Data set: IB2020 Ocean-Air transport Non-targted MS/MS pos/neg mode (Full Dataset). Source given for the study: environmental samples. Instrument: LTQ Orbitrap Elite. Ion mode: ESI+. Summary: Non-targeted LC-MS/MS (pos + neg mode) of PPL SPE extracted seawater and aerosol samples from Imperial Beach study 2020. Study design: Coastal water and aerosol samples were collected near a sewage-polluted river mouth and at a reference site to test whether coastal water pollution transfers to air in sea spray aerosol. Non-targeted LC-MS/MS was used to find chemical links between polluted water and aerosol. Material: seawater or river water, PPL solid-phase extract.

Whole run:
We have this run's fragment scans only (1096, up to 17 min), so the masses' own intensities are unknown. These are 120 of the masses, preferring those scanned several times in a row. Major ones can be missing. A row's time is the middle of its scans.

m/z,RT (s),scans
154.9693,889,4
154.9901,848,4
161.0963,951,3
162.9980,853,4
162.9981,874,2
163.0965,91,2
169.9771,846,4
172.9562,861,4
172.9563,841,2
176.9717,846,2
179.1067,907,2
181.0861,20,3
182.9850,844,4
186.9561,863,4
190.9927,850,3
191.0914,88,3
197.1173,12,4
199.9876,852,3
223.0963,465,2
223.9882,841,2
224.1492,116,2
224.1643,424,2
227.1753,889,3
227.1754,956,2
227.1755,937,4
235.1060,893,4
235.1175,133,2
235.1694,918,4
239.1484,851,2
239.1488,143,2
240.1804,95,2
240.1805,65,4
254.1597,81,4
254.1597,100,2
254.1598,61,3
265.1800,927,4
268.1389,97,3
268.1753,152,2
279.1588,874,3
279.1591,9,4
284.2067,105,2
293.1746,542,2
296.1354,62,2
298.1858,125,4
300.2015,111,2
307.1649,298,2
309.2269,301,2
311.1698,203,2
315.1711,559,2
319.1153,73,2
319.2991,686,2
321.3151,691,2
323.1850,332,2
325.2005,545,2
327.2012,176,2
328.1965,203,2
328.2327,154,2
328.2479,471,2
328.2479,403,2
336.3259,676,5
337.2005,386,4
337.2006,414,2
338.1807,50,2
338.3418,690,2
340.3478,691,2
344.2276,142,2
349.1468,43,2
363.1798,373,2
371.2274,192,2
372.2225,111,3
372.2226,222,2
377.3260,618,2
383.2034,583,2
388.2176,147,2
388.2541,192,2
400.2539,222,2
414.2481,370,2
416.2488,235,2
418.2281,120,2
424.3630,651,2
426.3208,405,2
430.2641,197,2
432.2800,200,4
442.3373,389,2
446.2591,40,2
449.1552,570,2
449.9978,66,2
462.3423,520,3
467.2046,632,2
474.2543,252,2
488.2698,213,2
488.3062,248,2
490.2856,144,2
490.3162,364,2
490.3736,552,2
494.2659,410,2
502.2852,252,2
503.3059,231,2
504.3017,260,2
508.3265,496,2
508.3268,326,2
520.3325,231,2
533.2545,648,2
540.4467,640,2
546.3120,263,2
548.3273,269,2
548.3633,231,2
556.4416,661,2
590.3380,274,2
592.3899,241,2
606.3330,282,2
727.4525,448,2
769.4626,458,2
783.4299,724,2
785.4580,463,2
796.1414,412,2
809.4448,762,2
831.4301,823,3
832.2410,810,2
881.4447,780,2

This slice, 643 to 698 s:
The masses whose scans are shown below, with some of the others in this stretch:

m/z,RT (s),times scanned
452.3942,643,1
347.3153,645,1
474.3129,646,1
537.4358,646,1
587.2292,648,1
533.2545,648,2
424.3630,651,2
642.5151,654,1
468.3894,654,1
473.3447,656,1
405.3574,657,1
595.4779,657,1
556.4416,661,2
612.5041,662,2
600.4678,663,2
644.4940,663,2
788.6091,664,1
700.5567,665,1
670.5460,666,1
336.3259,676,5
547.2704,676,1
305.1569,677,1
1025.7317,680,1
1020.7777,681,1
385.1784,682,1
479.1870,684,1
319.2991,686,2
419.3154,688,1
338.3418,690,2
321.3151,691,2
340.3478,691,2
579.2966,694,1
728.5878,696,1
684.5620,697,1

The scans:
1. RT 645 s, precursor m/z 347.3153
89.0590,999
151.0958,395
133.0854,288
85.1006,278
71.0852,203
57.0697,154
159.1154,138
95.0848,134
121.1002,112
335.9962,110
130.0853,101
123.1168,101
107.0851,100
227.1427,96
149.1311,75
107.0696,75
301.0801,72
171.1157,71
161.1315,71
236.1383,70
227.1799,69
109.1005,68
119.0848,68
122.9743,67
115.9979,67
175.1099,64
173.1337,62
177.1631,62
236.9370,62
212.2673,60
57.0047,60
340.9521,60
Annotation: [M+H]+ of C20H42O4; a weak lead is 2-[2-(2-tetradecoxyethoxy)ethoxy]ethanol, CCCCCCCCCCCCCCOCCOCCOCCO or something close to it.
Fragment ions:
- 177.1631 = C13H21+
- 161.1315 = C12H17+
- 151.0958 = C6H15O4+ (loss of C14H28)
- 149.1311 = C11H17+
- 123.1168 = C9H15+
- 121.1002 = C9H13+
- 119.0848 = C9H11+
- 109.1005 = C8H13+
- 107.0851 = C8H11+
- 107.0696 = C4H11O3+
- 95.0848 = C7H11+
- 85.1006 = C6H13+
- 71.0852 = C5H11+
- 57.0697 = C4H9+

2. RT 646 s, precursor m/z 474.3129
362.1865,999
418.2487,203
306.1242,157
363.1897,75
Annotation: Ion formula probably C28H45NO3P+.
Fragment ions:
- 418.2487 = C24H37NO3P+ (loss of C4H8)
- 362.1865 = C20H29NO3P+ (loss of C8H16)
- 306.1242 = C16H21NO3P+ (loss of C12H24)
Chance of each structure for C28H44NO3P [M+H]+:
- 0.13 CC(C)(C)c1ccc(OP(N)(=O)Oc2ccc(C(C)(C)C)cc2C(C)(C)C)c(C(C)(C)C)c1 (in silico)
- 0.87 other

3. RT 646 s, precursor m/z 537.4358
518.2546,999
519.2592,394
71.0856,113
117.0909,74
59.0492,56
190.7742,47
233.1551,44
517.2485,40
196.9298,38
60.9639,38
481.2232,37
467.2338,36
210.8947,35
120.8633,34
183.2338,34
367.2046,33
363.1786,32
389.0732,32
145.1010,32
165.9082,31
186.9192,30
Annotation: Ion formula probably C29H61O8+. A better scan would help confirm this.

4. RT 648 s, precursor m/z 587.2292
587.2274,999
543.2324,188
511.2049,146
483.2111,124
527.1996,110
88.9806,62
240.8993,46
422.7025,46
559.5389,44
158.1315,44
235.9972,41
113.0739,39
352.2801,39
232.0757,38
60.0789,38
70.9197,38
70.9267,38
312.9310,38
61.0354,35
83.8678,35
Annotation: Ion formula probably C35H31N4O5+. A better scan would help confirm this.

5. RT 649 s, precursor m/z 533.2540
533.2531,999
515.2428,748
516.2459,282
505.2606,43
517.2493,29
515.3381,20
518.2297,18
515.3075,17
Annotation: Ion formula probably C33H33N4O3+.
Fragment ions:
- 533.2531 = C33H33N4O3+ (precursor)
- 515.2428 = C33H31N4O2+ (loss of H2O)

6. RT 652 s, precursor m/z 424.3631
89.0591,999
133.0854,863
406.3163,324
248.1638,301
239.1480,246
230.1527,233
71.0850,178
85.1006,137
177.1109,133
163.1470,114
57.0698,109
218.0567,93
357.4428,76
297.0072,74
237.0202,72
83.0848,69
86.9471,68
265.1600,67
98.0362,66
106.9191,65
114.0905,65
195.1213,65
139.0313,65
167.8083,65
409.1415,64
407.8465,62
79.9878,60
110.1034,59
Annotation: [M+NH4]+ of C22H46O6; probably Laureth-5, CCCCCCCCCCCCOCCOCCOCCOCCOCCO or a near isomer.
Fragment ions:
- 239.1480 = C10H23O6+ (loss of C12H27N)
- 195.1213 = C8H19O5+
- 163.1470 = C12H19+
- 85.1006 = C6H13+
- 83.0848 = C6H11+
- 71.0850 = C5H11+
- 57.0698 = C4H9+
Chance of each structure for C22H46O6 [M+NH4]+:
- 0.34 Laureth-5, CCCCCCCCCCCCOCCOCCOCCOCCOCCO
- 0.05 CCCCCCCC(C)CCCOCCOCCOCCOCCOCCO
- 0.04 CCCC(C)CCCCCCCOCCOCCOCCOCCOCCO
- 0.04 CCCCCCCCCC(C)COCCOCCOCCOCCOCCO
- 0.04 CCCCCCCC(CCCC)OCCOCCOCCOCCOCCO
- 0.49 other

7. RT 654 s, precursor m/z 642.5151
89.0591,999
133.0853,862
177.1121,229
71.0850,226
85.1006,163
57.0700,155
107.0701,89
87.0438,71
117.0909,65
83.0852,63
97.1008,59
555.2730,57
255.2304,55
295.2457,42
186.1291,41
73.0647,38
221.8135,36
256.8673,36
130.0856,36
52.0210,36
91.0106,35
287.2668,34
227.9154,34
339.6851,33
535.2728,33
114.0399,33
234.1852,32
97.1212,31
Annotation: [M+NH4]+ of C33H68O10; a weak lead is CCCCCCCCCCCCCCCOCCOCCOCCOCCOCCOCCOCCOCCOCCO or something close to it.
Fragment ions:
- 255.2304 = C16H31O2+
- 177.1121 = C8H17O4+
- 133.0853 = C6H13O3+
- 117.0909 = C6H13O2+
- 107.0701 = C4H11O3+
- 97.1008 = C7H13+
- 89.0591 = C4H9O2+
- 87.0438 = C4H7O2+
- 85.1006 = C6H13+
- 83.0852 = C6H11+
- 71.0850 = C5H11+
- 57.0700 = C4H9+

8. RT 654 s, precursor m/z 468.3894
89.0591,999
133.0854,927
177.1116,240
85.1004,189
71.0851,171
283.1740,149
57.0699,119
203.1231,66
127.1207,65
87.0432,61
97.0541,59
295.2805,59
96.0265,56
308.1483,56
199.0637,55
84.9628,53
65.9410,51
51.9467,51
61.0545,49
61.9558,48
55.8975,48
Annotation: [M+NH4]+ of C24H50O7; a weak lead is Hexaethylene glycol monododecyl ether, CCCCCCCCCCCCOCCOCCOCCOCCOCCOCCO or something close to it.
Fragment ions:
- 283.1740 = C12H27O7+ (loss of C12H27N)
- 87.0432 = C4H7O2+
- 85.1004 = C6H13+
- 71.0851 = C5H11+
- 57.0699 = C4H9+

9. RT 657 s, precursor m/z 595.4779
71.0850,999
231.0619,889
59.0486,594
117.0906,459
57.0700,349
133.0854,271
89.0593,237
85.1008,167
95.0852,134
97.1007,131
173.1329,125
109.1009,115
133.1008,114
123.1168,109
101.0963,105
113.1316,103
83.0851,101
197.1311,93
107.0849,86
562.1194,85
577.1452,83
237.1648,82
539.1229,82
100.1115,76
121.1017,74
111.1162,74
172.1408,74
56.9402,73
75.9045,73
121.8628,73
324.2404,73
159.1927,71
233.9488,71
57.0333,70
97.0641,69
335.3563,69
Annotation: Likely formula C32H66O9 ([M+H]+, ion C32H67O9+).
Fragment ions:
- 197.1311 = C15H17+
- 133.1008 = C10H13+
- 123.1168 = C9H15+
- 117.0906 = C6H13O2+
- 113.1316 = C8H17+
- 111.1162 = C8H15+
- 109.1009 = C8H13+
- 107.0849 = C8H11+
- 101.0963 = C6H13O+
- 97.1007 = C7H13+
- 97.0641 = C6H9O+
- 95.0852 = C7H11+
- 85.1008 = C6H13+
- 83.0851 = C6H11+
- 71.0850 = C5H11+
- 59.0486 = C3H7O+
- 57.0700 = C4H9+
- 57.0333 = C3H5O+

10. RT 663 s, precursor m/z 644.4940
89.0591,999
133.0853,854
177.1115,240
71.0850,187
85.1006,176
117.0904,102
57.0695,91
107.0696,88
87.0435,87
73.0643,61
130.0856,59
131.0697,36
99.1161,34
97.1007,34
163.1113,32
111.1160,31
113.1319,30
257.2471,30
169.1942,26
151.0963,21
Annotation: [M+NH4]+ of C32H66O11; a weak lead is CCCCCCCCCCCCOCCOCCOCCOCCOCCOCCOCCOCCOCCOCCO or something close to it.
Fragment ions:
- 177.1115 = C8H17O4+
- 133.0853 = C6H13O3+
- 117.0904 = C6H13O2+
- 107.0696 = C4H11O3+
- 89.0591 = C4H9O2+
- 87.0435 = C4H7O2+
- 85.1006 = C6H13+
- 73.0643 = C4H9O+
- 71.0850 = C5H11+
- 57.0695 = C4H9+

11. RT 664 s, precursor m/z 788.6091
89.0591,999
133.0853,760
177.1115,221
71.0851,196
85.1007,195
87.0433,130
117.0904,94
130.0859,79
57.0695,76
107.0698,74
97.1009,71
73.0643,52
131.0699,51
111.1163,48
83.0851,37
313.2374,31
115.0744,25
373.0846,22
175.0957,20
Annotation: [M+NH4]+ of C40H82O13; a weak lead is CCCCCCCCCCCCCCCCOCCOCCOCCOCCOCCOCCOCCOCCOCCOCCOCCOCCO or something close to it. Likely class: Organooxygen compounds.
Fragment ions:
- 177.1115 = C8H17O4+
- 133.0853 = C6H13O3+
- 131.0699 = C6H11O3+
- 117.0904 = C6H13O2+
- 111.1163 = C8H15+
- 107.0698 = C4H11O3+
- 97.1009 = C7H13+
- 89.0591 = C4H9O2+
- 87.0433 = C4H7O2+
- 85.1007 = C6H13+
- 73.0643 = C4H9O+
- 71.0851 = C5H11+
- 57.0695 = C4H9+
Chance of each structure for C40H82O13 [M+NH4]+:
- 0.38 CCCCCCCCCCCCCCCCOCCOCCOCCOCCOCCOCCOCCOCCOCCOCCOCCOCCO
- 0.05 CCCCCCCCC(CCCCCC)COCCOCCOCCOCCOCCOCCOCCOCCOCCOCCOCCOCCO
- 0.04 CCCCCCCCCCCCC(CC)COCCOCCOCCOCCOCCOCCOCCOCCOCCOCCOCCOCCO
- 0.53 other

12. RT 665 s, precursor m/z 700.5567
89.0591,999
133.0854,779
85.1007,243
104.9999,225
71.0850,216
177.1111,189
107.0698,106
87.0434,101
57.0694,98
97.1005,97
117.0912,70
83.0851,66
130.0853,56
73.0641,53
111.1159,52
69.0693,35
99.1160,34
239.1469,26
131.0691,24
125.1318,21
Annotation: [M+NH4]+ of C36H74O11; a weak lead is CCCCCCCCCCCCCCCCOCCOCCOCCOCCOCCOCCOCCOCCOCCOCCO or something close to it.
Fragment ions:
- 177.1111 = C8H17O4+
- 133.0854 = C6H13O3+
- 117.0912 = C6H13O2+
- 111.1159 = C8H15+
- 107.0698 = C4H11O3+
- 97.1005 = C7H13+
- 89.0591 = C4H9O2+
- 87.0434 = C4H7O2+
- 85.1007 = C6H13+
- 83.0851 = C6H11+
- 73.0641 = C4H9O+
- 71.0850 = C5H11+
- 57.0694 = C4H9+
Chance of each structure for C36H74O11 [M+NH4]+:
- 0.40 CCCCCCCCCCCCCCCCOCCOCCOCCOCCOCCOCCOCCOCCOCCOCCO
- 0.60 other

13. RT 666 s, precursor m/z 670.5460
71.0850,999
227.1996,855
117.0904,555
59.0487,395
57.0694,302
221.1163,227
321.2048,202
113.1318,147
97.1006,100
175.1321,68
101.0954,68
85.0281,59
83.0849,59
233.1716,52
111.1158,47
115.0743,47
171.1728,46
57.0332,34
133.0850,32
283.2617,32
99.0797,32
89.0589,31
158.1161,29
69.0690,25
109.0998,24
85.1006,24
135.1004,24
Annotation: Likely formula C35H72O10 ([M+NH4]+, ion C35H76NO10+). A better scan would help confirm this.
Fragment ions:
- 321.2048 = C19H29O4+
- 227.1996 = C14H27O2+
- 221.1163 = C13H17O3+
- 175.1321 = C9H19O3+
- 171.1728 = C11H23O+
- 117.0904 = C6H13O2+
- 115.0743 = C6H11O2+
- 113.1318 = C8H17+
- 111.1158 = C8H15+
- 101.0954 = C6H13O+
- 97.1006 = C7H13+
- 85.0281 = C4H5O2+
- 83.0849 = C6H11+
- 71.0850 = C5H11+
- 59.0487 = C3H7O+
- 57.0694 = C4H9+
Chance of each structure for C35H72O10 [M+NH4]+:
- 0.11 CCCCCCCCOCC(C)OCC(C)OCC(C)OCC(C)OCC(C)OCC(C)OCC(C)OCC(C)OCC(C)O (in silico)
- 0.89 other

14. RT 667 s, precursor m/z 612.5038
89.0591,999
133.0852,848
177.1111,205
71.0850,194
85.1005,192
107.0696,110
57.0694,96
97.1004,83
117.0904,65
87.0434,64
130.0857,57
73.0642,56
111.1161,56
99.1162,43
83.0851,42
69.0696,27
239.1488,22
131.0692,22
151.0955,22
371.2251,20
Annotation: Elutes with scan 9, and the two masses fit one molecule, C32H66O9, as [M+H]+ there and [M+NH4]+ here. [M+NH4]+ of C32H66O9; a weak lead is CCCCCCCCCCCCCCCCOCCOCCOCCOCCOCCOCCOCCOCCO or something close to it. Likely class: Organooxygen compounds.
Fragment ions:
- 117.0904 = C6H13O2+
- 111.1161 = C8H15+
- 107.0696 = C4H11O3+
- 99.1162 = C7H15+
- 97.1004 = C7H13+
- 87.0434 = C4H7O2+
- 85.1005 = C6H13+
- 83.0851 = C6H11+
- 73.0642 = C4H9O+
- 71.0850 = C5H11+
- 57.0694 = C4H9+

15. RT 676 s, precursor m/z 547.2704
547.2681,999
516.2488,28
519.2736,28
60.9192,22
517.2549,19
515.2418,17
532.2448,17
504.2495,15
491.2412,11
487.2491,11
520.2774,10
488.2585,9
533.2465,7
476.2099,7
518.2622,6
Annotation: Ion formula probably C34H35N4O3+.
Fragment ions:
- 547.2681 = C34H35N4O3+ (precursor)
- 532.2448 = C33H32N4O3+•
- 519.2736 = C33H35N4O2+ (loss of CO)
- 516.2488 = C33H32N4O2+•
- 515.2418 = C33H31N4O2+ (loss of CH4O)
- 491.2412 = C31H31N4O2+ (loss of C3H4O)
- 476.2099 = C34H26N3+
Chance of each structure for C34H34N4O3 [M+H]+:
- 0.45 C=CC1=C(C)C2=NC1=CC1=NC(=CC3=C(C)C4=C(O)C5(OC)C(=O)CCC6C(=C5C4=N3)NC(=C2)C6C)C(CC)=C1C
- 0.55 other

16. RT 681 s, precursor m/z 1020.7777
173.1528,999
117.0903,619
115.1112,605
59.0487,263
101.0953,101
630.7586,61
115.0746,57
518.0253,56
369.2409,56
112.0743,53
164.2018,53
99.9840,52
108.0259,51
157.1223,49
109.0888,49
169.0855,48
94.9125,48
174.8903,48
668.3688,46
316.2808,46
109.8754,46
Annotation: By mass alone: 173.1528 C10H21O2+, 117.0903 C6H13O2+, 115.1112 C7H15O+, 115.0746 C6H11O2+, 101.0953 C6H13O+, 59.0487 C3H7O+.

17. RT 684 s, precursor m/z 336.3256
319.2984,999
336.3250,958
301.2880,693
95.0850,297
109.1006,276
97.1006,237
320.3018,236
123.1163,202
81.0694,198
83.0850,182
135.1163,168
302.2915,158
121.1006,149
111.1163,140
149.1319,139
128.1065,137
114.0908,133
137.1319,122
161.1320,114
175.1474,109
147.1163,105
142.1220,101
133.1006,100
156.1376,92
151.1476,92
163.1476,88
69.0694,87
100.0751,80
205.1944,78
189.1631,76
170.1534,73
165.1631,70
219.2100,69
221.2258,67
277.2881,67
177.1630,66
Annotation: A weak lead: FA 22:2 amide, C22H41NO, [M+H]+.
Fragment ions:
- 336.3250 = C22H42NO+ (precursor)
- 319.2984 = C22H39O+ (loss of NH3)
- 301.2880 = C22H37+ (loss of H2O + NH3)
- 277.2881 = C20H37+ (loss of C2H5NO)
- 221.2258 = C16H29+ (loss of C6H13NO)
- 219.2100 = C16H27+ (loss of C6H15NO)
- 205.1944 = C15H25+ (loss of C7H17NO)
- 177.1630 = C13H21+ (loss of C9H21NO)
- 175.1474 = C13H19+
- 170.1534 = C10H20NO+ (loss of C12H22)
- 165.1631 = C12H21+ (loss of C10H21NO)
- 163.1476 = C12H19+ (loss of C10H23NO)
- 161.1320 = C12H17+
- 156.1376 = C9H18NO+ (loss of C13H24)
- 151.1476 = C11H19+ (loss of C11H23NO)
- 149.1319 = C11H17+ (loss of C11H25NO)
- 147.1163 = C11H15+
- 142.1220 = C8H16NO+ (loss of C14H26)
- 137.1319 = C10H17+ (loss of C12H25NO)
- 135.1163 = C10H15+
- 133.1006 = C10H13+
- 128.1065 = C7H14NO+
- 123.1163 = C9H15+
- 121.1006 = C9H13+
- 114.0908 = C6H12NO+
- 111.1163 = C8H15+
- 109.1006 = C8H13+
- 100.0751 = C5H10NO+
- 97.1006 = C7H13+
- 95.0850 = C7H11+
- 83.0850 = C6H11+
- 81.0694 = C6H9+
- 69.0694 = C5H9+

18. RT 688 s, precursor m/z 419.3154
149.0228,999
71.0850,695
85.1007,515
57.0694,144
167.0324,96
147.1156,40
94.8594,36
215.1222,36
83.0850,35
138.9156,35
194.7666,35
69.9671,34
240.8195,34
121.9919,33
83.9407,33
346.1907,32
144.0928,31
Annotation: Tentative formulas, best first: C26H43O4+ 0.81. If right, neutral C26H42O4, [M+H]+. Under C26H43O4+: fragment formulas: 167.0324 C8H7O4+, 149.0228 C8H5O3+, 147.1156 C11H15+, 85.1007 C6H13+, 71.0850 C5H11+, 57.0694 C4H9+. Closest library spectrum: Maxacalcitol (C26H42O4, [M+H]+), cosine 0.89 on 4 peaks; too weak to name it.

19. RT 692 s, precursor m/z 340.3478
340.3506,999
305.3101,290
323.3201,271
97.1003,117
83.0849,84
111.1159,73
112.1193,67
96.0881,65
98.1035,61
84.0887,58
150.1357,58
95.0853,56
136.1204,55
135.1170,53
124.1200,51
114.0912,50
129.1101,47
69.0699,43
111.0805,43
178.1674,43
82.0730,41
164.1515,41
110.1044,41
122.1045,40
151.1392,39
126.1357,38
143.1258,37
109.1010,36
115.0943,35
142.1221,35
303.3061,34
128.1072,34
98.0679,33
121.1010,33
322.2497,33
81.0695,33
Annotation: Ion formula probably C22H44NO+. The selected precursor is its M+2 isotope peak.

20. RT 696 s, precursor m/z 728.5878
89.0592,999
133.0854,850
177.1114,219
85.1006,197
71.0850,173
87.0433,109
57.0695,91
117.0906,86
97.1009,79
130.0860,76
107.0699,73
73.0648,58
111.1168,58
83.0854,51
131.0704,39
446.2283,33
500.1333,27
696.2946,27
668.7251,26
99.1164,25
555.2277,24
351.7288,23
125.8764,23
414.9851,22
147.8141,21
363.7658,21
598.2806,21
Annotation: [M+NH4]+ of C38H78O11; a weak lead is CCCCCCCCCCCCCCCCCCOCCOCCOCCOCCOCCOCCOCCOCCOCCOCCO or something close to it. Likely class: Organooxygen compounds.
Fragment ions:
- 117.0906 = C6H13O2+
- 111.1168 = C8H15+
- 107.0699 = C4H11O3+
- 97.1009 = C7H13+
- 87.0433 = C4H7O2+
- 85.1006 = C6H13+
- 83.0854 = C6H11+
- 73.0648 = C4H9O+
- 71.0850 = C5H11+
- 57.0695 = C4H9+

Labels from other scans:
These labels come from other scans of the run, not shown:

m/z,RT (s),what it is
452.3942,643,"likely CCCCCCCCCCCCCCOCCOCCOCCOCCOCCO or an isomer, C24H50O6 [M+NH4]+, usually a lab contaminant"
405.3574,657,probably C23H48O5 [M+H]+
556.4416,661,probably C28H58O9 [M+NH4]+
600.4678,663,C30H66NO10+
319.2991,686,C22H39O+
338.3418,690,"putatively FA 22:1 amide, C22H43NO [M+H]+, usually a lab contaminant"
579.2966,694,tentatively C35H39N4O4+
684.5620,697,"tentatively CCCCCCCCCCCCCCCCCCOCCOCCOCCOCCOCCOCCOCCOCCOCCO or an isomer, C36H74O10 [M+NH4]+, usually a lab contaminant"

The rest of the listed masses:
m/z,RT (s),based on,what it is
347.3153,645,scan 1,"tentatively 2-[2-(2-tetradecoxyethoxy)ethoxy]ethanol or an isomer, C20H42O4 [M+H]+, usually a lab contaminant"
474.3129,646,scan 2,tentatively C28H45NO3P+
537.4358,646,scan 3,tentatively C29H61O8+
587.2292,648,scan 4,tentatively C35H31N4O5+
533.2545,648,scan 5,tentatively C33H33N4O3+
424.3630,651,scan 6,"likely Laureth-5 or an isomer, C22H46O6 [M+NH4]+, usually a lab contaminant"
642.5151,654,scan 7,"tentatively CCCCCCCCCCCCCCCOCCOCCOCCOCCOCCOCCOCCOCCOCCO or an isomer, C33H68O10 [M+NH4]+, usually a lab contaminant"
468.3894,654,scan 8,"tentatively Hexaethylene glycol monododecyl ether or an isomer, C24H50O7 [M+NH4]+, usually a lab contaminant"
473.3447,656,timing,"probably [M+Na]+ of the molecule that gives 468.3894 (tentatively Hexaethylene glycol monododecyl ether or an isomer), usually a lab contaminant"
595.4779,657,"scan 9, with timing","probably [M+H]+ of the molecule that gives 612.5041 (tentatively CCCCCCCCCCCCCCCCOCCOCCOCCOCCOCCOCCOCCOCCO or an isomer), usually a lab contaminant"
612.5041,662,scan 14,"tentatively CCCCCCCCCCCCCCCCOCCOCCOCCOCCOCCOCCOCCOCCO or an isomer, C32H66O9 [M+NH4]+, usually a lab contaminant"
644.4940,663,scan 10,"tentatively CCCCCCCCCCCCOCCOCCOCCOCCOCCOCCOCCOCCOCCOCCO or an isomer, C32H66O11 [M+NH4]+, usually a lab contaminant"
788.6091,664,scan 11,"tentatively CCCCCCCCCCCCCCCCOCCOCCOCCOCCOCCOCCOCCOCCOCCOCCOCCOCCO or an isomer, C40H82O13 [M+NH4]+, usually a lab contaminant"
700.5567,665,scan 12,"tentatively CCCCCCCCCCCCCCCCOCCOCCOCCOCCOCCOCCOCCOCCOCCOCCO or an isomer, C36H74O11 [M+NH4]+, usually a lab contaminant"
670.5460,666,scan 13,probably C35H72O10 [M+NH4]+
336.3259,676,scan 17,"tentatively FA 22:2 amide, C22H41NO [M+H]+, usually a lab contaminant"
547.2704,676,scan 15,tentatively C34H35N4O3+
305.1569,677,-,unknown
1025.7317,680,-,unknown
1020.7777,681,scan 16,unknown
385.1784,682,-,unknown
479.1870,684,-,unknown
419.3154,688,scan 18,unknown
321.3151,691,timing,"probably [M+H-NH3]+ of the molecule that gives 338.3418 (putatively FA 22:1 amide), usually a lab contaminant"
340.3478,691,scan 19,perhaps an isotope peak of C22H44NO+
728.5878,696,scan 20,"tentatively CCCCCCCCCCCCCCCCCCOCCOCCOCCOCCOCCOCCOCCOCCOCCOCCO or an isomer, C38H78O11 [M+NH4]+, usually a lab contaminant"

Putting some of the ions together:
- At 654 s, 2 masses probably come from one molecule, tentatively Hexaethylene glycol monododecyl ether or an isomer (C24H50O7), usually a lab contaminant: 468.3894 [M+NH4]+ and 473.3447 [M+Na]+.
- At 662 s, 2 masses probably come from one molecule, tentatively CCCCCCCCCCCCCCCCOCCOCCOCCOCCOCCOCCOCCOCCO or an isomer (C32H66O9), usually a lab contaminant: 612.5041 [M+NH4]+ and 595.4779 [M+H]+.
- At 690 s, 2 masses probably come from one molecule, putatively FA 22:1 amide (C22H43NO), usually a lab contaminant: 338.3418 [M+H]+ and 321.3151 [M+H-NH3]+.